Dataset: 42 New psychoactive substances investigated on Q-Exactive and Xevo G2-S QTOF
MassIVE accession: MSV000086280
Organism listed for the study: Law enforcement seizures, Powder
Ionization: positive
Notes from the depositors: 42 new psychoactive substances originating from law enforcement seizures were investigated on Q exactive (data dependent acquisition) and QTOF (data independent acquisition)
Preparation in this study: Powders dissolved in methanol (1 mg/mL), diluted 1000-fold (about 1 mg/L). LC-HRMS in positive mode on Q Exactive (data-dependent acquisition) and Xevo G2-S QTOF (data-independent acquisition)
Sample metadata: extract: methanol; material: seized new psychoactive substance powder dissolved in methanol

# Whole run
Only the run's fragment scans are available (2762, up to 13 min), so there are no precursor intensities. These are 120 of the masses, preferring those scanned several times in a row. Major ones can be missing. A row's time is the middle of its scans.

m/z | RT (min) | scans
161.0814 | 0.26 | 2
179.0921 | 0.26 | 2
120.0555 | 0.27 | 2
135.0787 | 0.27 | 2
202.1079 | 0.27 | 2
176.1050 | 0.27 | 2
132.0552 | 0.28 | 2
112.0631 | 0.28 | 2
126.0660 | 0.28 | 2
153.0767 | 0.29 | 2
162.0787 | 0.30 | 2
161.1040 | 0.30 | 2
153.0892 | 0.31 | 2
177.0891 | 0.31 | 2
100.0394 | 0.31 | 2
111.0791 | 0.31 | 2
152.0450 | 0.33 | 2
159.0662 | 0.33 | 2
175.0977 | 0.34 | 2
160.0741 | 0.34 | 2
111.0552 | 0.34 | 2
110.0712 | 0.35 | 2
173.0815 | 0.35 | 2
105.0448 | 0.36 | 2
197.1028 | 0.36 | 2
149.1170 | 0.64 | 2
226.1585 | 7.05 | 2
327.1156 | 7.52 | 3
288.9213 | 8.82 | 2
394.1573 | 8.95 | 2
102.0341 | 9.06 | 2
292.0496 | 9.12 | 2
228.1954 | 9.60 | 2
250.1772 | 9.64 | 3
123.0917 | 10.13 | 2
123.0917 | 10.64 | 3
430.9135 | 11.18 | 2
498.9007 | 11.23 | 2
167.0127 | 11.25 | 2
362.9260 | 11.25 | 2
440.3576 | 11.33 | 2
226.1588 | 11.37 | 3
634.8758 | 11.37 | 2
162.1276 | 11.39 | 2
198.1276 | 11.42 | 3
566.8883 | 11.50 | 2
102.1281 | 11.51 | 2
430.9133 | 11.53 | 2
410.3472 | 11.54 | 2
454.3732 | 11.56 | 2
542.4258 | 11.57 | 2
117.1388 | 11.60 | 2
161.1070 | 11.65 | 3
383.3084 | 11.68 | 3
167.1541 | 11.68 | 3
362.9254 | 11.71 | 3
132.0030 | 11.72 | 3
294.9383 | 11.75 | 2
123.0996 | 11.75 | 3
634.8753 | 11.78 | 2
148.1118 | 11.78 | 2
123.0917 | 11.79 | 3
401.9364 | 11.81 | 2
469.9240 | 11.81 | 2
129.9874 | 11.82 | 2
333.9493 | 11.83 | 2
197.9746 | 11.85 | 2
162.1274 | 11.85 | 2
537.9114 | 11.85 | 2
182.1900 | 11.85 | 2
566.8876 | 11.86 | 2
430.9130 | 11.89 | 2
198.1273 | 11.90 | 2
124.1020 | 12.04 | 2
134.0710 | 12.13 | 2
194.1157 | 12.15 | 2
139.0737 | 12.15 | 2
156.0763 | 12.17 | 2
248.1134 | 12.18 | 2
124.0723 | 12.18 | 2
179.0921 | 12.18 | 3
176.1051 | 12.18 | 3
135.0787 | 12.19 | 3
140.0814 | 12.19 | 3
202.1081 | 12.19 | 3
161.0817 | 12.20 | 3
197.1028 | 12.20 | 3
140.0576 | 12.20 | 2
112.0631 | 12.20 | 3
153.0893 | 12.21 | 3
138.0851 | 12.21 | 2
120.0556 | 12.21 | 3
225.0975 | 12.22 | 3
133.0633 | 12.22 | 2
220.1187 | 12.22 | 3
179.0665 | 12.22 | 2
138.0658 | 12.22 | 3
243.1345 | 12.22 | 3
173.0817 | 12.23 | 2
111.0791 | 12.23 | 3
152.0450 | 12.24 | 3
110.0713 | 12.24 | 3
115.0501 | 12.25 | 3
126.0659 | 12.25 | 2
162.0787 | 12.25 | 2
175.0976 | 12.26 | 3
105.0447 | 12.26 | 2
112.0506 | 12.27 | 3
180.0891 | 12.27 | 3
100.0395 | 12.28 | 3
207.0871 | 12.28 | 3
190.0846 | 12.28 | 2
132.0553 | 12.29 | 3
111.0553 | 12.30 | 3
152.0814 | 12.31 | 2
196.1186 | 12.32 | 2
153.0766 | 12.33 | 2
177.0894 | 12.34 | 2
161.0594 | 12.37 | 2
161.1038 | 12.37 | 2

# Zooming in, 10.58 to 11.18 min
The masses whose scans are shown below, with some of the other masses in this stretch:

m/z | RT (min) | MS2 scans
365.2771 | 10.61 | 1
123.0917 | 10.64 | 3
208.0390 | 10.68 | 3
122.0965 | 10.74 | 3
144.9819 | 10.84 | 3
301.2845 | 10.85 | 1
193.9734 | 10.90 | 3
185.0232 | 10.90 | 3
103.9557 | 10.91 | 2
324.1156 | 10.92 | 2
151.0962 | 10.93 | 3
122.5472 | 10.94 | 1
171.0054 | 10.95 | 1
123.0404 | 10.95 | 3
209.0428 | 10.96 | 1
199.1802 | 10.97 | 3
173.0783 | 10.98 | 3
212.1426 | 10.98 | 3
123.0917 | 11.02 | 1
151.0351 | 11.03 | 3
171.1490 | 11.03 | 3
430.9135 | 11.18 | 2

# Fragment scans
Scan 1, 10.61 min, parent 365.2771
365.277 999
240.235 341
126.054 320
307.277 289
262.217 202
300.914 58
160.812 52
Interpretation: Lauramidopropyl betaine, CCCCCCCCCCCC(=O)NCCC[N+](C)(C)CC(=O)[O-] or a close isomer (C19H38N2O3, [M+Na]+). Confidence 0.94. Class: Carboxylic acids and derivatives.
Fragment ions:
  m/z 365.277 C19H38N2NaO3+ (precursor)
  m/z 307.277 C19H35N2O+
  m/z 240.235 C15H30NO+

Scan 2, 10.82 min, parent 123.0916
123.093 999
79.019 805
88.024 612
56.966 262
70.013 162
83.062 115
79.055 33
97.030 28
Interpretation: Tentative composition C7H11N2+. This spectrum alone may not be enough to confirm it.

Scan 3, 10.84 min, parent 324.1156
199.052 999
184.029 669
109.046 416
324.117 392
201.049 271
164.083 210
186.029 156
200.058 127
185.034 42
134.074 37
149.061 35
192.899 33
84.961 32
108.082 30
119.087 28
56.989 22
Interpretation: Likely 25C-NBF, COc1cc(CCNCc2ccccc2F)c(OC)cc1Cl (C17H19ClFNO2, [M+H]+). Confidence 0.74. Class: Benzene and substituted derivatives.
Fragment ions:
  m/z 324.117 C17H20ClFNO2+ (precursor)
  m/z 199.052 C10H12ClO2+
  m/z 164.083 C7H15ClNO+
  m/z 109.046 C7H6F+ fluorobenzyl
Structure candidates for C17H19ClFNO2 [M+H]+, most likely first:
  74% 25C-NBF, COc1cc(CCNCc2ccccc2F)c(OC)cc1Cl
  26% not listed

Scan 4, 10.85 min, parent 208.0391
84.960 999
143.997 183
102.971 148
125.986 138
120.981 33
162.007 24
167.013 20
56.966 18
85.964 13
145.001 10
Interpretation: Likely calcium adduct ion: CaC7H10N3O2+. Confidence 0.80.

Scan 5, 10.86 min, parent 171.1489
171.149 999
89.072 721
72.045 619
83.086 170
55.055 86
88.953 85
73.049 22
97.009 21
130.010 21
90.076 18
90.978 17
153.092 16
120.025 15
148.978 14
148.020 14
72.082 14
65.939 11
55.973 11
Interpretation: [M+H]+ of C9H18N2O; best candidate, uncertain: 3-Cyclohexyl-1,1-dimethylurea, CN(C)C(=O)NC1CCCCC1. Confidence 0.50.
Fragment ions:
  m/z 171.149 C9H19N2O+ (precursor)
  m/z 89.072 C3H9N2O+
  m/z 83.086 C6H11+
  m/z 72.045 C3H6NO+
  m/z 55.055 C4H7+
Structure candidates for C9H18N2O [M+H]+, most likely first:
  50% 3-Cyclohexyl-1,1-dimethylurea, CN(C)C(=O)NC1CCCCC1
  50% not listed

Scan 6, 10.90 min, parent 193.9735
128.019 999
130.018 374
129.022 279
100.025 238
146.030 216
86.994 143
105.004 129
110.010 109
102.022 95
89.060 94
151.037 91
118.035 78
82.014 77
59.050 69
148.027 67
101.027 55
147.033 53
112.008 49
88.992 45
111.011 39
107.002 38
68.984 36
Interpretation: Not annotated.

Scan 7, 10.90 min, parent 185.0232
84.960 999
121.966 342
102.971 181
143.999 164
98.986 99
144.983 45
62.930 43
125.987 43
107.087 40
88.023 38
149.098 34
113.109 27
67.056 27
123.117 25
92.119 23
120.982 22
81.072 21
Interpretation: Reads as inorganic or metal-containing ion. Confidence 0.80.

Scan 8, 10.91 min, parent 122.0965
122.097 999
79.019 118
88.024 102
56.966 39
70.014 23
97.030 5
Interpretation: Composition C8H12N+; not identified further. This scan alone may not settle the call.

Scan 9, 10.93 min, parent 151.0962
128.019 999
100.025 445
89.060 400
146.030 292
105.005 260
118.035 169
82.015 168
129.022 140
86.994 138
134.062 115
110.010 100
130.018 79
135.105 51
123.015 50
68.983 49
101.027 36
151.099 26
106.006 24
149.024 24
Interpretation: Composition C6H15O4+; not identified further.

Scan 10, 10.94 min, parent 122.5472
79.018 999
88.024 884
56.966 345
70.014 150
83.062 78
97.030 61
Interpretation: Not annotated.

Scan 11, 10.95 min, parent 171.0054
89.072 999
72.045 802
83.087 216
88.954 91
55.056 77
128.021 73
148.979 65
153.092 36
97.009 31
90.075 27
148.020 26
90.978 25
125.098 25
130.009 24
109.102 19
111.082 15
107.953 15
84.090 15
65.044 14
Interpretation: Not annotated.

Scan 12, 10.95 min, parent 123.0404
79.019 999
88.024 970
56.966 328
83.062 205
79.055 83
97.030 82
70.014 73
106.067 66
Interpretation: No annotation.

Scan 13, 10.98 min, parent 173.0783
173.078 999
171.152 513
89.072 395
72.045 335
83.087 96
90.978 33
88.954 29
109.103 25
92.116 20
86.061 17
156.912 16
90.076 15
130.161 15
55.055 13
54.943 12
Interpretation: Composition C6H14NaO4+; not identified further. Another ion of the same compound would help confirm this. Some main peaks are unassigned, so the spectrum may be mixed.

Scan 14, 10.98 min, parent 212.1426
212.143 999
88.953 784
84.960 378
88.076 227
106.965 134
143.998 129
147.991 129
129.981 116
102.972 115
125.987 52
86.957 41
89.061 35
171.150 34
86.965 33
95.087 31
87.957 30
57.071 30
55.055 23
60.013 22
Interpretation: Tentative composition C13H19NNa+. Another ion of the same compound would help confirm this. Some main peaks are unassigned, so the spectrum may be mixed.

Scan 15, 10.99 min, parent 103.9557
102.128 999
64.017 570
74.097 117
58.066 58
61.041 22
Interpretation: No annotation.

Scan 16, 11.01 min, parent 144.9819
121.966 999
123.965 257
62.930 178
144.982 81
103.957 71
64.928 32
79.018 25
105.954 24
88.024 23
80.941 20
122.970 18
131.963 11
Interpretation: Reads as inorganic or metal-containing ion. Confidence 0.80.

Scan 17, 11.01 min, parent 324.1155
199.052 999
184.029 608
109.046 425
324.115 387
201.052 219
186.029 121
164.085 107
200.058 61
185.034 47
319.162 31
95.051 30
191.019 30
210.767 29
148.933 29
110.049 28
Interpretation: Likely 25C-NBF, COc1cc(CCNCc2ccccc2F)c(OC)cc1Cl (C17H19ClFNO2, [M+H]+). Confidence 0.74. Class: Benzene and substituted derivatives.
Fragment ions:
  m/z 324.115 C17H20ClFNO2+ (precursor)
  m/z 199.052 C10H12ClO2+
  m/z 164.085 C7H15ClNO+
  m/z 109.046 C7H6F+ fluorobenzyl
Structure candidates for C17H19ClFNO2 [M+H]+, most likely first:
  74% 25C-NBF, COc1cc(CCNCc2ccccc2F)c(OC)cc1Cl
  26% not listed

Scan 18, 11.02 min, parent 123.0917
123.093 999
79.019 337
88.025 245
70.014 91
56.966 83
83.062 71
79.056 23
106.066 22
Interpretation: Tentative composition C7H11N2+. This spectrum alone may not be enough to confirm it.

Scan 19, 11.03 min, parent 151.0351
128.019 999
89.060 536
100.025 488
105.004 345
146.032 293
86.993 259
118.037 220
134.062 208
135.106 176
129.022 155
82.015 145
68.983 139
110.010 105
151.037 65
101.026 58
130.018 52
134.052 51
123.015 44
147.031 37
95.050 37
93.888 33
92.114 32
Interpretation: Likely magnesium adduct ion: MgC5H7N2O2+. Confidence 0.79.

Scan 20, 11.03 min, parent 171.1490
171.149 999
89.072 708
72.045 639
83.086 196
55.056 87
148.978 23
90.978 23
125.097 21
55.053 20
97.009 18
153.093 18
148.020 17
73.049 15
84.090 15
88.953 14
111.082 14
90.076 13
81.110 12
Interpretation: Likely formula C9H18N2O ([M+H]+, ion C9H19N2O+). Confidence 0.89.
Fragment ions:
  m/z 171.149 C9H19N2O+ (precursor)
  m/z 89.072 C3H9N2O+
  m/z 83.086 C6H11+
  m/z 72.045 C3H6NO+
  m/z 55.056 C4H7+
Structure candidates for C9H18N2O [M+H]+, most likely first:
  28% 3-Cyclohexyl-1,1-dimethylurea, CN(C)C(=O)NC1CCCCC1
  72% not listed

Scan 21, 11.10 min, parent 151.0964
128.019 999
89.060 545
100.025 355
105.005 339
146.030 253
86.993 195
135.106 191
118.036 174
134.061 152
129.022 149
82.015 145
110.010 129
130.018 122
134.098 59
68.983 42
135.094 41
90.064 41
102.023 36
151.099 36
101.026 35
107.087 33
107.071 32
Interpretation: Composition C6H15O4+; not identified further.

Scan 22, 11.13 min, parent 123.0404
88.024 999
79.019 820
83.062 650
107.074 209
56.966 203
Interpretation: Unknown.

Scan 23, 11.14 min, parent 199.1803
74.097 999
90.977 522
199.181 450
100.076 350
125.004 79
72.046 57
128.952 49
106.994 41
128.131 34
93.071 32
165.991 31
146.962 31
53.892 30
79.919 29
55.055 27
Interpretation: Likely formula C11H22N2O ([M+H]+, ion C11H23N2O+). Confidence 0.89. Class: Organic carbonic acids and derivatives.
Fragment ions:
  m/z 199.181 C11H23N2O+ (precursor)
  m/z 100.076 C5H10NO+
  m/z 74.097 C4H12N+
  m/z 72.046 C3H6NO+
Structure candidates for C11H22N2O [M+H]+, most likely first:
  36% 3-cyclohexyl-1,1-diethylurea, CCN(CC)C(=O)NC1CCCCC1
  64% not listed

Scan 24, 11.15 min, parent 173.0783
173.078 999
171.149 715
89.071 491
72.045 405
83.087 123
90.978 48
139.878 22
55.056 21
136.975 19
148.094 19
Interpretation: Composition C6H14NaO4+; not identified further. Another ion of the same compound would help confirm this. Some main peaks are unassigned, so the spectrum may be mixed.

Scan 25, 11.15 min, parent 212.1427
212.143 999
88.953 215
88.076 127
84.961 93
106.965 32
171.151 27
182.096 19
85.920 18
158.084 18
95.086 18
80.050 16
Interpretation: Tentative composition C13H19NNa+. Another ion of the same compound would help confirm this.

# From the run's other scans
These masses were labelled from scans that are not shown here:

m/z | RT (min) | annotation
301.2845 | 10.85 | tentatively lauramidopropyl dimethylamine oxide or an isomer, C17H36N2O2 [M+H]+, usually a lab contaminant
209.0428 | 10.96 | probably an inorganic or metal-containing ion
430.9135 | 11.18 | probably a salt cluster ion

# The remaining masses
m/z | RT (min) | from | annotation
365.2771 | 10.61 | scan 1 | Lauramidopropyl betaine or an isomer, C19H38N2O3 [M+Na]+, usually a lab contaminant
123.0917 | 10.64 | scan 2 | tentatively C7H11N2+
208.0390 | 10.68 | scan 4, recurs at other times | probably a calcium adduct ion (perhaps background, or a peak's tail)
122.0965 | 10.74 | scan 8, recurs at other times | probably C8H12N+ (perhaps background, or a peak's tail)
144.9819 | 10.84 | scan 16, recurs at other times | probably an inorganic or metal-containing ion (perhaps background, or a peak's tail)
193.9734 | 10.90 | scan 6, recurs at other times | no label (perhaps background, or a peak's tail)
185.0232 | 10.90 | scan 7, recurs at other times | probably an inorganic or metal-containing ion (perhaps background, or a peak's tail)
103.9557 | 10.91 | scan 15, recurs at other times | no label (perhaps background, or a peak's tail)
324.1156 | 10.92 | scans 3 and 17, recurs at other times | likely 25C-NBF, C17H19ClFNO2 [M+H]+ (perhaps background, or a peak's tail)
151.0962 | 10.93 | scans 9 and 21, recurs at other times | probably C6H15O4+ (perhaps background, or a peak's tail)
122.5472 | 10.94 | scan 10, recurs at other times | no label (perhaps background, or a peak's tail)
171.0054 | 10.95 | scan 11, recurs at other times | no label (perhaps background, or a peak's tail)
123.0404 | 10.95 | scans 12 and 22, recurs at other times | no label (perhaps background, or a peak's tail)
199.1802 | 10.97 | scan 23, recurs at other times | probably C11H22N2O [M+H]+ (perhaps background, or a peak's tail)
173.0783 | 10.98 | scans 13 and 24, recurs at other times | probably C6H14NaO4+ (the spectrum may be mixed) (perhaps background, or a peak's tail)
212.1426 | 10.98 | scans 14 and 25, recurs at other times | tentatively C13H19NNa+ (the spectrum may be mixed) (perhaps background, or a peak's tail)
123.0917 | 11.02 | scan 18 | tentatively C7H11N2+
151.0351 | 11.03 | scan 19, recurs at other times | probably a magnesium adduct ion (perhaps background, or a peak's tail)
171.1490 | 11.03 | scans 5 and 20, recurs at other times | tentatively 3-Cyclohexyl-1,1-dimethylurea, C9H18N2O [M+H]+ (perhaps background, or a peak's tail)